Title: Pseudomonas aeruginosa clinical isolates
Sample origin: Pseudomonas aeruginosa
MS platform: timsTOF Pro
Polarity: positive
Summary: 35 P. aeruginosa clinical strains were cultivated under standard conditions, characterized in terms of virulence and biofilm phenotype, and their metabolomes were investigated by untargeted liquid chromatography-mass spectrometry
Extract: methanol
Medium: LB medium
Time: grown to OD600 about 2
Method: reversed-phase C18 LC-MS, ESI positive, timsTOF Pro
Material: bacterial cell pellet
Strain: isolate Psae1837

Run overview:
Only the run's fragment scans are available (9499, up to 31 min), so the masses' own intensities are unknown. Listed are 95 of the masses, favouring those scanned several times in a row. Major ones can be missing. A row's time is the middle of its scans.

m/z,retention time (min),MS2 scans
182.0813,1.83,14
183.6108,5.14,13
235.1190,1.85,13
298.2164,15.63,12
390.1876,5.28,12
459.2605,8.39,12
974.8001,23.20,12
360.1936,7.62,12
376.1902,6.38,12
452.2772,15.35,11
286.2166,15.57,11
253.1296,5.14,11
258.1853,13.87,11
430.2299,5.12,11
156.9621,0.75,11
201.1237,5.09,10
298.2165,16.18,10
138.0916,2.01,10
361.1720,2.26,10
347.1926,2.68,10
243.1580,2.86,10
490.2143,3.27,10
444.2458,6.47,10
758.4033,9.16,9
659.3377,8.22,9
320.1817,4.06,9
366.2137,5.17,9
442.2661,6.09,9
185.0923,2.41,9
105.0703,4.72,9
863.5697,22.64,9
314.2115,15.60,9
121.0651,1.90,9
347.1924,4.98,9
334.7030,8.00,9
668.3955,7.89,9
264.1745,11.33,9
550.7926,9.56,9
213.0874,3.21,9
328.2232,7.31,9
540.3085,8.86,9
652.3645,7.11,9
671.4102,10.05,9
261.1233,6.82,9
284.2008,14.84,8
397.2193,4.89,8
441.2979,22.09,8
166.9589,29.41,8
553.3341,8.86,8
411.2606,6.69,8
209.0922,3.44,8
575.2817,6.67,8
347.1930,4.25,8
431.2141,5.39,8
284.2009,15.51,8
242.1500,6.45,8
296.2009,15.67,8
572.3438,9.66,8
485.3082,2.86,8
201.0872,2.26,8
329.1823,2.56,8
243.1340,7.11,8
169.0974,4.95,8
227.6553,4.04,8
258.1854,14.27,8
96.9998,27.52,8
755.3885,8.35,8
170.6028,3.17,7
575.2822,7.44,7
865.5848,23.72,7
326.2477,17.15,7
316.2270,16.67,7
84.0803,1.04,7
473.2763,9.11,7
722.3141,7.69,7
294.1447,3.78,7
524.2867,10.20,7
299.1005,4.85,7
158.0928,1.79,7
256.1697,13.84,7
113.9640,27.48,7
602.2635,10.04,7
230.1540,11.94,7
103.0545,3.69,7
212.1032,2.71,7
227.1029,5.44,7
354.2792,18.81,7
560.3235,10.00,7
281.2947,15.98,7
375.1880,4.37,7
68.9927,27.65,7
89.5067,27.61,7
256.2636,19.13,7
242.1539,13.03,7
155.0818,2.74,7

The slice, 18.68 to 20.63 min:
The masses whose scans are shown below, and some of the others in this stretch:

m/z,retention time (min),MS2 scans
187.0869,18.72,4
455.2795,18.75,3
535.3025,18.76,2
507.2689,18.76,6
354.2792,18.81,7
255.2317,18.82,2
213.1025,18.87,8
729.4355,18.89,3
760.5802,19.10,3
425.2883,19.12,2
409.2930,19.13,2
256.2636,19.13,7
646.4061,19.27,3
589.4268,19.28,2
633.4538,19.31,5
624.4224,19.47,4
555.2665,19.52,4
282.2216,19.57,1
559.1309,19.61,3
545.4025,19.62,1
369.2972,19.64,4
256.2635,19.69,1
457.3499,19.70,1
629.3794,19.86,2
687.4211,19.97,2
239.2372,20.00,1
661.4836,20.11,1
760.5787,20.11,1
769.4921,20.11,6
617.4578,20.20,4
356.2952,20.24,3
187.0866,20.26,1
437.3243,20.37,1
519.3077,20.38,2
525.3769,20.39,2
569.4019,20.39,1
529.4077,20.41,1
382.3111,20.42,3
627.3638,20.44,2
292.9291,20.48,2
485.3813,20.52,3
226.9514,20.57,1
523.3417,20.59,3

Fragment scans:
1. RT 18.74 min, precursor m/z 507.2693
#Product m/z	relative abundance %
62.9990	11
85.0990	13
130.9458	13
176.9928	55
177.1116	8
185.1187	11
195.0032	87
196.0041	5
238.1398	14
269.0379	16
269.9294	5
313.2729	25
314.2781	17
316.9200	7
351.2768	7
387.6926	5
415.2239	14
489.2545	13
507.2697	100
Probably LPG 16:0, C22H45O9P, as [M+Na]+.
Peak formulas, by exact mass: 176.9928 = C3H7NaO5P+; 177.1116 = C8H17O4+; 195.0032 = C3H9NaO6P+; 313.2729 = C19H37O3+; 507.2697 = C22H45NaO9P+ precursor

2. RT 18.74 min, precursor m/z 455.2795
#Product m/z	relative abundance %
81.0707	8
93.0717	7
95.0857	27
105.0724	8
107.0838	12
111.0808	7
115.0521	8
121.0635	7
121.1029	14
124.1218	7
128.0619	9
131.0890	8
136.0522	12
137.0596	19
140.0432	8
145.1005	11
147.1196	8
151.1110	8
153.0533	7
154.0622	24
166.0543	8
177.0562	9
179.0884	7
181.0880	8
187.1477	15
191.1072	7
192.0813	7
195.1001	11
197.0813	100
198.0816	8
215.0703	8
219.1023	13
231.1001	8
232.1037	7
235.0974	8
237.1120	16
Best ion formula, uncertain: C28H39O5+.
Peak formulas, by exact mass: 81.0707 = C6H9+; 95.0857 = C7H11+; 111.0808 = C7H11O+; 136.0522 = C8H8O2+•; 137.0596 = C8H9O2+; 145.1005 = C11H13+; 151.1110 = C10H15O+; 154.0622 = C8H10O3+•; 187.1477 = C14H19+; 191.1072 = C12H15O2+; 197.0813 = C10H13O4+; 215.0703 = C13H11O3+; 219.1023 = C13H15O3+; 235.0974 = C13H15O4+; 237.1120 = C13H17O4+

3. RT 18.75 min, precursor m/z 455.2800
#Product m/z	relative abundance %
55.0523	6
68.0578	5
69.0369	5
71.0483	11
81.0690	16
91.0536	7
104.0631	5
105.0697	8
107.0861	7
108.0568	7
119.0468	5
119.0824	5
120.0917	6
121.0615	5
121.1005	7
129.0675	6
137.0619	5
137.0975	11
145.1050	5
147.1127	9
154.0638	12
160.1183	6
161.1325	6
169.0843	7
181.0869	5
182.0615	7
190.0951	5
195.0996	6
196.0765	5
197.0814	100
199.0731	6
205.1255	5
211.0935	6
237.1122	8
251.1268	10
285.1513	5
Best ion formula, uncertain: C28H39O5+.
Peak formulas, by exact mass: 71.0483 = C4H7O+; 81.0690 = C6H9+; 91.0536 = C7H7+; 105.0697 = C8H9+; 107.0861 = C8H11+; 121.1005 = C9H13+; 161.1325 = C12H17+; 181.0869 = C10H13O3+; 197.0814 = C10H13O4+; 237.1122 = C13H17O4+

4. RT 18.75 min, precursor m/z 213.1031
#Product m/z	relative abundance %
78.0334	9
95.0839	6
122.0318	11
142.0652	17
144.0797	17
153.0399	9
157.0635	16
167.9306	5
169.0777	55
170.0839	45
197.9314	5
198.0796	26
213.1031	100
The ion is C13H13N2O+. A better scan would help confirm this.

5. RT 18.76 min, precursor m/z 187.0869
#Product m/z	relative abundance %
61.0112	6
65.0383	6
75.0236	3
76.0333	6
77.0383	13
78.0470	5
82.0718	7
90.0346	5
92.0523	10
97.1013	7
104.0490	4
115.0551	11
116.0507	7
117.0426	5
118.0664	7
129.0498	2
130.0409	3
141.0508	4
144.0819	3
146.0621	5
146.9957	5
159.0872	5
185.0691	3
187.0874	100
The ion is C11H11N2O+.

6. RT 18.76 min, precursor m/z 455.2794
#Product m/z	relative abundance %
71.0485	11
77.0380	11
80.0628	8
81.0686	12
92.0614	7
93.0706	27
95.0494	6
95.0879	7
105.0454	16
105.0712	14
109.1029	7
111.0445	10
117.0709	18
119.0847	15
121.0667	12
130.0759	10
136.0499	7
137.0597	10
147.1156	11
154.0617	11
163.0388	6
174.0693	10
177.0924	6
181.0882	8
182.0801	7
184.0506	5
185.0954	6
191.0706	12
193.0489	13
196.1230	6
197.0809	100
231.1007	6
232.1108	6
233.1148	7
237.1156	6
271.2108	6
Best ion formula, uncertain: C28H39O5+.
Peak formulas, by exact mass: 71.0485 = C4H7O+; 77.0380 = C6H5+; 93.0706 = C7H9+; 95.0494 = C6H7O+; 111.0445 = C6H7O2+; 117.0709 = C9H9+; 119.0847 = C9H11+; 137.0597 = C8H9O2+; 154.0617 = C8H10O3+•; 163.0388 = C9H7O3+; 185.0954 = C13H13O+; 191.0706 = C11H11O3+; 193.0489 = C10H9O4+; 197.0809 = C10H13O4+

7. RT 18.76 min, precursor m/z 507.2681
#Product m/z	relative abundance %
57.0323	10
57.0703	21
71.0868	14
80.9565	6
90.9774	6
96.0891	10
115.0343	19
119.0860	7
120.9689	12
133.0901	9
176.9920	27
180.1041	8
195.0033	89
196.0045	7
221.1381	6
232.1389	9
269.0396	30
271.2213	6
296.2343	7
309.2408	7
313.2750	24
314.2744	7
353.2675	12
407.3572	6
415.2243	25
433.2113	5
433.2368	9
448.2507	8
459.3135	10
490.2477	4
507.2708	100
A weak lead: LPG 16:0, C22H45O9P, [M+Na]+.
Peak formulas, by exact mass: 57.0703 = C4H9+; 119.0860 = C9H11+; 120.9689 = C2H2O4P+; 176.9920 = C3H7NaO5P+; 195.0033 = C3H9NaO6P+; 221.1381 = C10H21O5+; 309.2408 = C17H34NaO3+; 313.2750 = C19H37O3+; 433.2368 = C21H38O7P+; 507.2708 = C22H45NaO9P+ precursor

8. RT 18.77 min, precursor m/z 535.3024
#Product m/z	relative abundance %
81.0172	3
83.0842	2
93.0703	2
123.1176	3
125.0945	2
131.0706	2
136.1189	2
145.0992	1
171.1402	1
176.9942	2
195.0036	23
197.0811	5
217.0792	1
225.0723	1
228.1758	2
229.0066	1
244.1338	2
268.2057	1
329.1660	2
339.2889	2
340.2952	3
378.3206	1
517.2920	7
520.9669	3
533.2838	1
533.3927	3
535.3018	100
Precursor loses H2O to 517.2920. Low-mass fragments fit 131.0706 C6H11O3+, 123.1176 C9H15+, 93.0703 C7H9+.

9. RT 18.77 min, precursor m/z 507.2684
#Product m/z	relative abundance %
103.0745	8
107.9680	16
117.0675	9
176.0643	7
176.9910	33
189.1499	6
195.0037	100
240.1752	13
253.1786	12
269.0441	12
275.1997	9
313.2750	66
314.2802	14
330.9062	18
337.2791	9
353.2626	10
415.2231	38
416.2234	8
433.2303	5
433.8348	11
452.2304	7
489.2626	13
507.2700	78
Probably LPG 16:0, C22H45O9P, as [M+Na]+.
Peak formulas, by exact mass: 195.0037 = C3H9NaO6P+; 253.1786 = C13H26NaO3+; 313.2750 = C19H37O3+; 507.2700 = C22H45NaO9P+ precursor

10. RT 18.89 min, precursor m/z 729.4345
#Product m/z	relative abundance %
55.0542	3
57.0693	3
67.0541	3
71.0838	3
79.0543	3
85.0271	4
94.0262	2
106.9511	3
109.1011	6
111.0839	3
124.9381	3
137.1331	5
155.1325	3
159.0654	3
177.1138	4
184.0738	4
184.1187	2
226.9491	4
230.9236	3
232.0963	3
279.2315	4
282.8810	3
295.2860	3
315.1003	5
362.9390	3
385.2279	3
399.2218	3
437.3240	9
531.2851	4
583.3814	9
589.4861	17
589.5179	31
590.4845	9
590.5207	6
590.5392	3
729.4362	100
Low-mass fragments fit 137.1331 C10H17+, 109.1011 C8H13+, 79.0543 C6H7+, 67.0541 C5H7+, 57.0693 C4H9+, 55.0542 C4H7+.

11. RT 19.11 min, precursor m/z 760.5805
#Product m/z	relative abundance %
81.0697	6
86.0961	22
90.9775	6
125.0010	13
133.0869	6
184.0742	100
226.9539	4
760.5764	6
Low-mass fragments fit 133.0869 C6H13O3+, 86.0961 C5H12N+, 81.0697 C6H9+.

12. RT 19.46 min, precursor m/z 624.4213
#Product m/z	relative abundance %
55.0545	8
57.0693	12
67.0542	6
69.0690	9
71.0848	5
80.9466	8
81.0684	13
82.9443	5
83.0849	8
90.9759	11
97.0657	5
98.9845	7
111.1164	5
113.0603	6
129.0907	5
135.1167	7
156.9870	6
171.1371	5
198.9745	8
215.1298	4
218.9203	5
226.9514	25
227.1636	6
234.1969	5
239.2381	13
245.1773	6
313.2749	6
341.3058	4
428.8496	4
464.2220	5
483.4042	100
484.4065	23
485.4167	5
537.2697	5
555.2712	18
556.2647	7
Precursor loses C2H8NO4P to 483.4042. Low-mass fragments fit 135.1167 C10H15+, 113.0603 C6H9O2+, 67.0542 C5H7+, 57.0693 C4H9+, 55.0545 C4H7+.

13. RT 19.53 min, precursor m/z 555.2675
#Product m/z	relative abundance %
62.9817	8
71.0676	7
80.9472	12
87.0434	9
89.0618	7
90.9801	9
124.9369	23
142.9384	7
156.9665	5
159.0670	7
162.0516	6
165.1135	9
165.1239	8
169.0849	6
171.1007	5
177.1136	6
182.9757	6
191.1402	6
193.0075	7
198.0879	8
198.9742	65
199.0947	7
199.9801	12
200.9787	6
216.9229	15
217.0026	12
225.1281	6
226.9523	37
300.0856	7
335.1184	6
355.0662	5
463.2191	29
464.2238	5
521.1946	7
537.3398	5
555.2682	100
Low-mass fragments fit 165.1239 C6H17N2O3+, 159.0670 C8H7N4+.

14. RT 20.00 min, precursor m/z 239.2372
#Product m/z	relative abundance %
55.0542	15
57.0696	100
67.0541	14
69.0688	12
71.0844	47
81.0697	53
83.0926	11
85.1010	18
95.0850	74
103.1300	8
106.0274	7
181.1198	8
The ion is C16H31O+. Likely class: Fatty Acyls.
Peak formulas, by exact mass: 55.0542 = C4H7+; 57.0696 = C4H9+; 67.0541 = C5H7+; 81.0697 = C6H9+; 85.1010 = C6H13+; 95.0850 = C7H11+

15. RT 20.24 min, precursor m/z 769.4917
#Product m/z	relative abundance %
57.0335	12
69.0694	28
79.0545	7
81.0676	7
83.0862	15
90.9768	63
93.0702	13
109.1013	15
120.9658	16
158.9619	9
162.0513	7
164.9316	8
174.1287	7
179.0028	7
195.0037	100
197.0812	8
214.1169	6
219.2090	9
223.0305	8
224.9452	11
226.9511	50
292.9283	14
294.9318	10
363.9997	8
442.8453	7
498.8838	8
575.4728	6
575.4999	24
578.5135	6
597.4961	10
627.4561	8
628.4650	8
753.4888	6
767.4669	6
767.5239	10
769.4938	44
Low-mass fragments fit 174.1287 C12H16N+, 109.1013 C8H13+, 93.0702 C7H9+, 83.0862 C6H11+, 79.0545 C6H7+, 69.0694 C5H9+, 57.0335 C3H5O+.

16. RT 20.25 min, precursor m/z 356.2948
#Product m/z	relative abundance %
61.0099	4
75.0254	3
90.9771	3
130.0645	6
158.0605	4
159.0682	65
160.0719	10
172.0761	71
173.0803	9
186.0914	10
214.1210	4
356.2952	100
Ion C24H38NO+, likely [M+H]+ of C24H37NO; structure open. Likely class: Quinolines and derivatives.
Peak formulas, by exact mass: 130.0645 = C9H8N+; 158.0605 = C10H8NO+; 159.0682 = C10H9NO+•; 172.0761 = C11H10NO+; 186.0914 = C12H12NO+; 356.2952 = C24H38NO+ precursor
Ranked candidates for C24H37NO [M+H]+: CCCCCCCCCCCCCCCc1cc(=O)c2ccccc2[nH]1 (in silico), p=0.16; not listed, p=0.84

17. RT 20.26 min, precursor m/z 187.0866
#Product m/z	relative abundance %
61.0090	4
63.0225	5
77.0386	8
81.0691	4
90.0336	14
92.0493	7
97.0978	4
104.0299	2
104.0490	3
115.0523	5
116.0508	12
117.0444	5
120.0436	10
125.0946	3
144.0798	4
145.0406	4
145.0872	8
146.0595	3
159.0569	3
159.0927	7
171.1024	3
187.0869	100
C11H10N2O, seen as [M+H]+; assigned to Deoxyvasicinone, O=c1c2ccccc2nc2n1CCC2. Likely class: Diazanaphthalenes.
Peak formulas, by exact mass: 63.0225 = C5H3+; 77.0386 = C6H5+ phenyl; 90.0336 = C6H4N+ loss of C5H7NO; 92.0493 = C6H6N+ loss of C5H5NO; 104.0490 = C7H6N+ loss of C4H5NO; 117.0444 = C7H5N2+ loss of C4H6O; 120.0436 = C7H6NO+ loss of C4H5N; 145.0406 = C8H5N2O+ loss of C3H6; 146.0595 = C9H8NO+ loss of C2H3N; 159.0927 = C10H11N2+ loss of CO; 187.0869 = C11H11N2O+ precursor
Ranked candidates for C11H10N2O [M+H]+: Deoxyvasicinone, O=c1c2ccccc2nc2n1CCC2, p=0.93; not listed, p=0.07

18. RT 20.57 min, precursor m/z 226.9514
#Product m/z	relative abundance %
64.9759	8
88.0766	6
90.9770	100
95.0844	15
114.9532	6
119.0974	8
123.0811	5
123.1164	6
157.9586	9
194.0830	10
Unassigned.

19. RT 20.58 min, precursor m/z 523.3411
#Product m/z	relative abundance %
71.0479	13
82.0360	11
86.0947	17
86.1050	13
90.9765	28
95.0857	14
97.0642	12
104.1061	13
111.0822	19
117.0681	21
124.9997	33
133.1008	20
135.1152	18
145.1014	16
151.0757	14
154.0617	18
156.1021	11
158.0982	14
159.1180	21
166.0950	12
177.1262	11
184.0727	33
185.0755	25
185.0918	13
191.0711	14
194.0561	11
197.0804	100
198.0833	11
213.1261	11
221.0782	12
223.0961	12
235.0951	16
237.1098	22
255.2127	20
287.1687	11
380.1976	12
Low-mass fragments fit 156.1021 C8H14NO2+, 145.1014 C11H13+, 133.1008 C10H13+, 95.0857 C7H11+.

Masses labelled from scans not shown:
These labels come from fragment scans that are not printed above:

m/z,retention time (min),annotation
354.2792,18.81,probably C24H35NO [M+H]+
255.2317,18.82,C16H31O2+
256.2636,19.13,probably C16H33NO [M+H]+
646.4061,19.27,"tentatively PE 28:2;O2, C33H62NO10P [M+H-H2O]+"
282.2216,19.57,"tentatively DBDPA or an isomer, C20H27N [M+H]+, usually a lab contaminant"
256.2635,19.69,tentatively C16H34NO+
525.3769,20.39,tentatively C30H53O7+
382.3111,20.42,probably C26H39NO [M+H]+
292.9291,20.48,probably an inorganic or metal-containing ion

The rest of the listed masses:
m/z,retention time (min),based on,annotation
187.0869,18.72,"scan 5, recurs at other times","probably C11H11N2O+ (perhaps background, or a peak's tail)"
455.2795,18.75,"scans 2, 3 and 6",tentatively C28H39O5+
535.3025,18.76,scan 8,unassigned
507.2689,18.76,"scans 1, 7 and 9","likely LPG 16:0, C22H45O9P [M+Na]+"
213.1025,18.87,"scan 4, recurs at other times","probably C13H13N2O+ (perhaps background, or a peak's tail)"
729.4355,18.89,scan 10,unassigned
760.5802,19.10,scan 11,unassigned
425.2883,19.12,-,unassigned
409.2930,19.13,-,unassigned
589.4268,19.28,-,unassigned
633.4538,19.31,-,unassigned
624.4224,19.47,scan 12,unassigned
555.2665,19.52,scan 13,unassigned
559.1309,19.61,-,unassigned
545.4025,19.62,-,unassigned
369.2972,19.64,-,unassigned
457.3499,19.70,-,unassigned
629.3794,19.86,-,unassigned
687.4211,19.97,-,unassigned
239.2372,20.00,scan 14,C16H31O+
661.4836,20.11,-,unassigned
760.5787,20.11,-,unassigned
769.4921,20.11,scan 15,unassigned
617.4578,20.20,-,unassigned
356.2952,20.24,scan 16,probably C24H37NO [M+H]+
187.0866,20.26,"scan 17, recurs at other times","Deoxyvasicinone, C11H10N2O [M+H]+ (perhaps background, or a peak's tail)"
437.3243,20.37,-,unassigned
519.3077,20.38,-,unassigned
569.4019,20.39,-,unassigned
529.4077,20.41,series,"likely an ethoxylated polymer, in a series 44.026 Da apart in neutral mass"
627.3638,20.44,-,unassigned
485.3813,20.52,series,"likely an ethoxylated polymer, in a series 44.026 Da apart in neutral mass"
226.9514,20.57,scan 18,unassigned
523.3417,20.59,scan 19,unassigned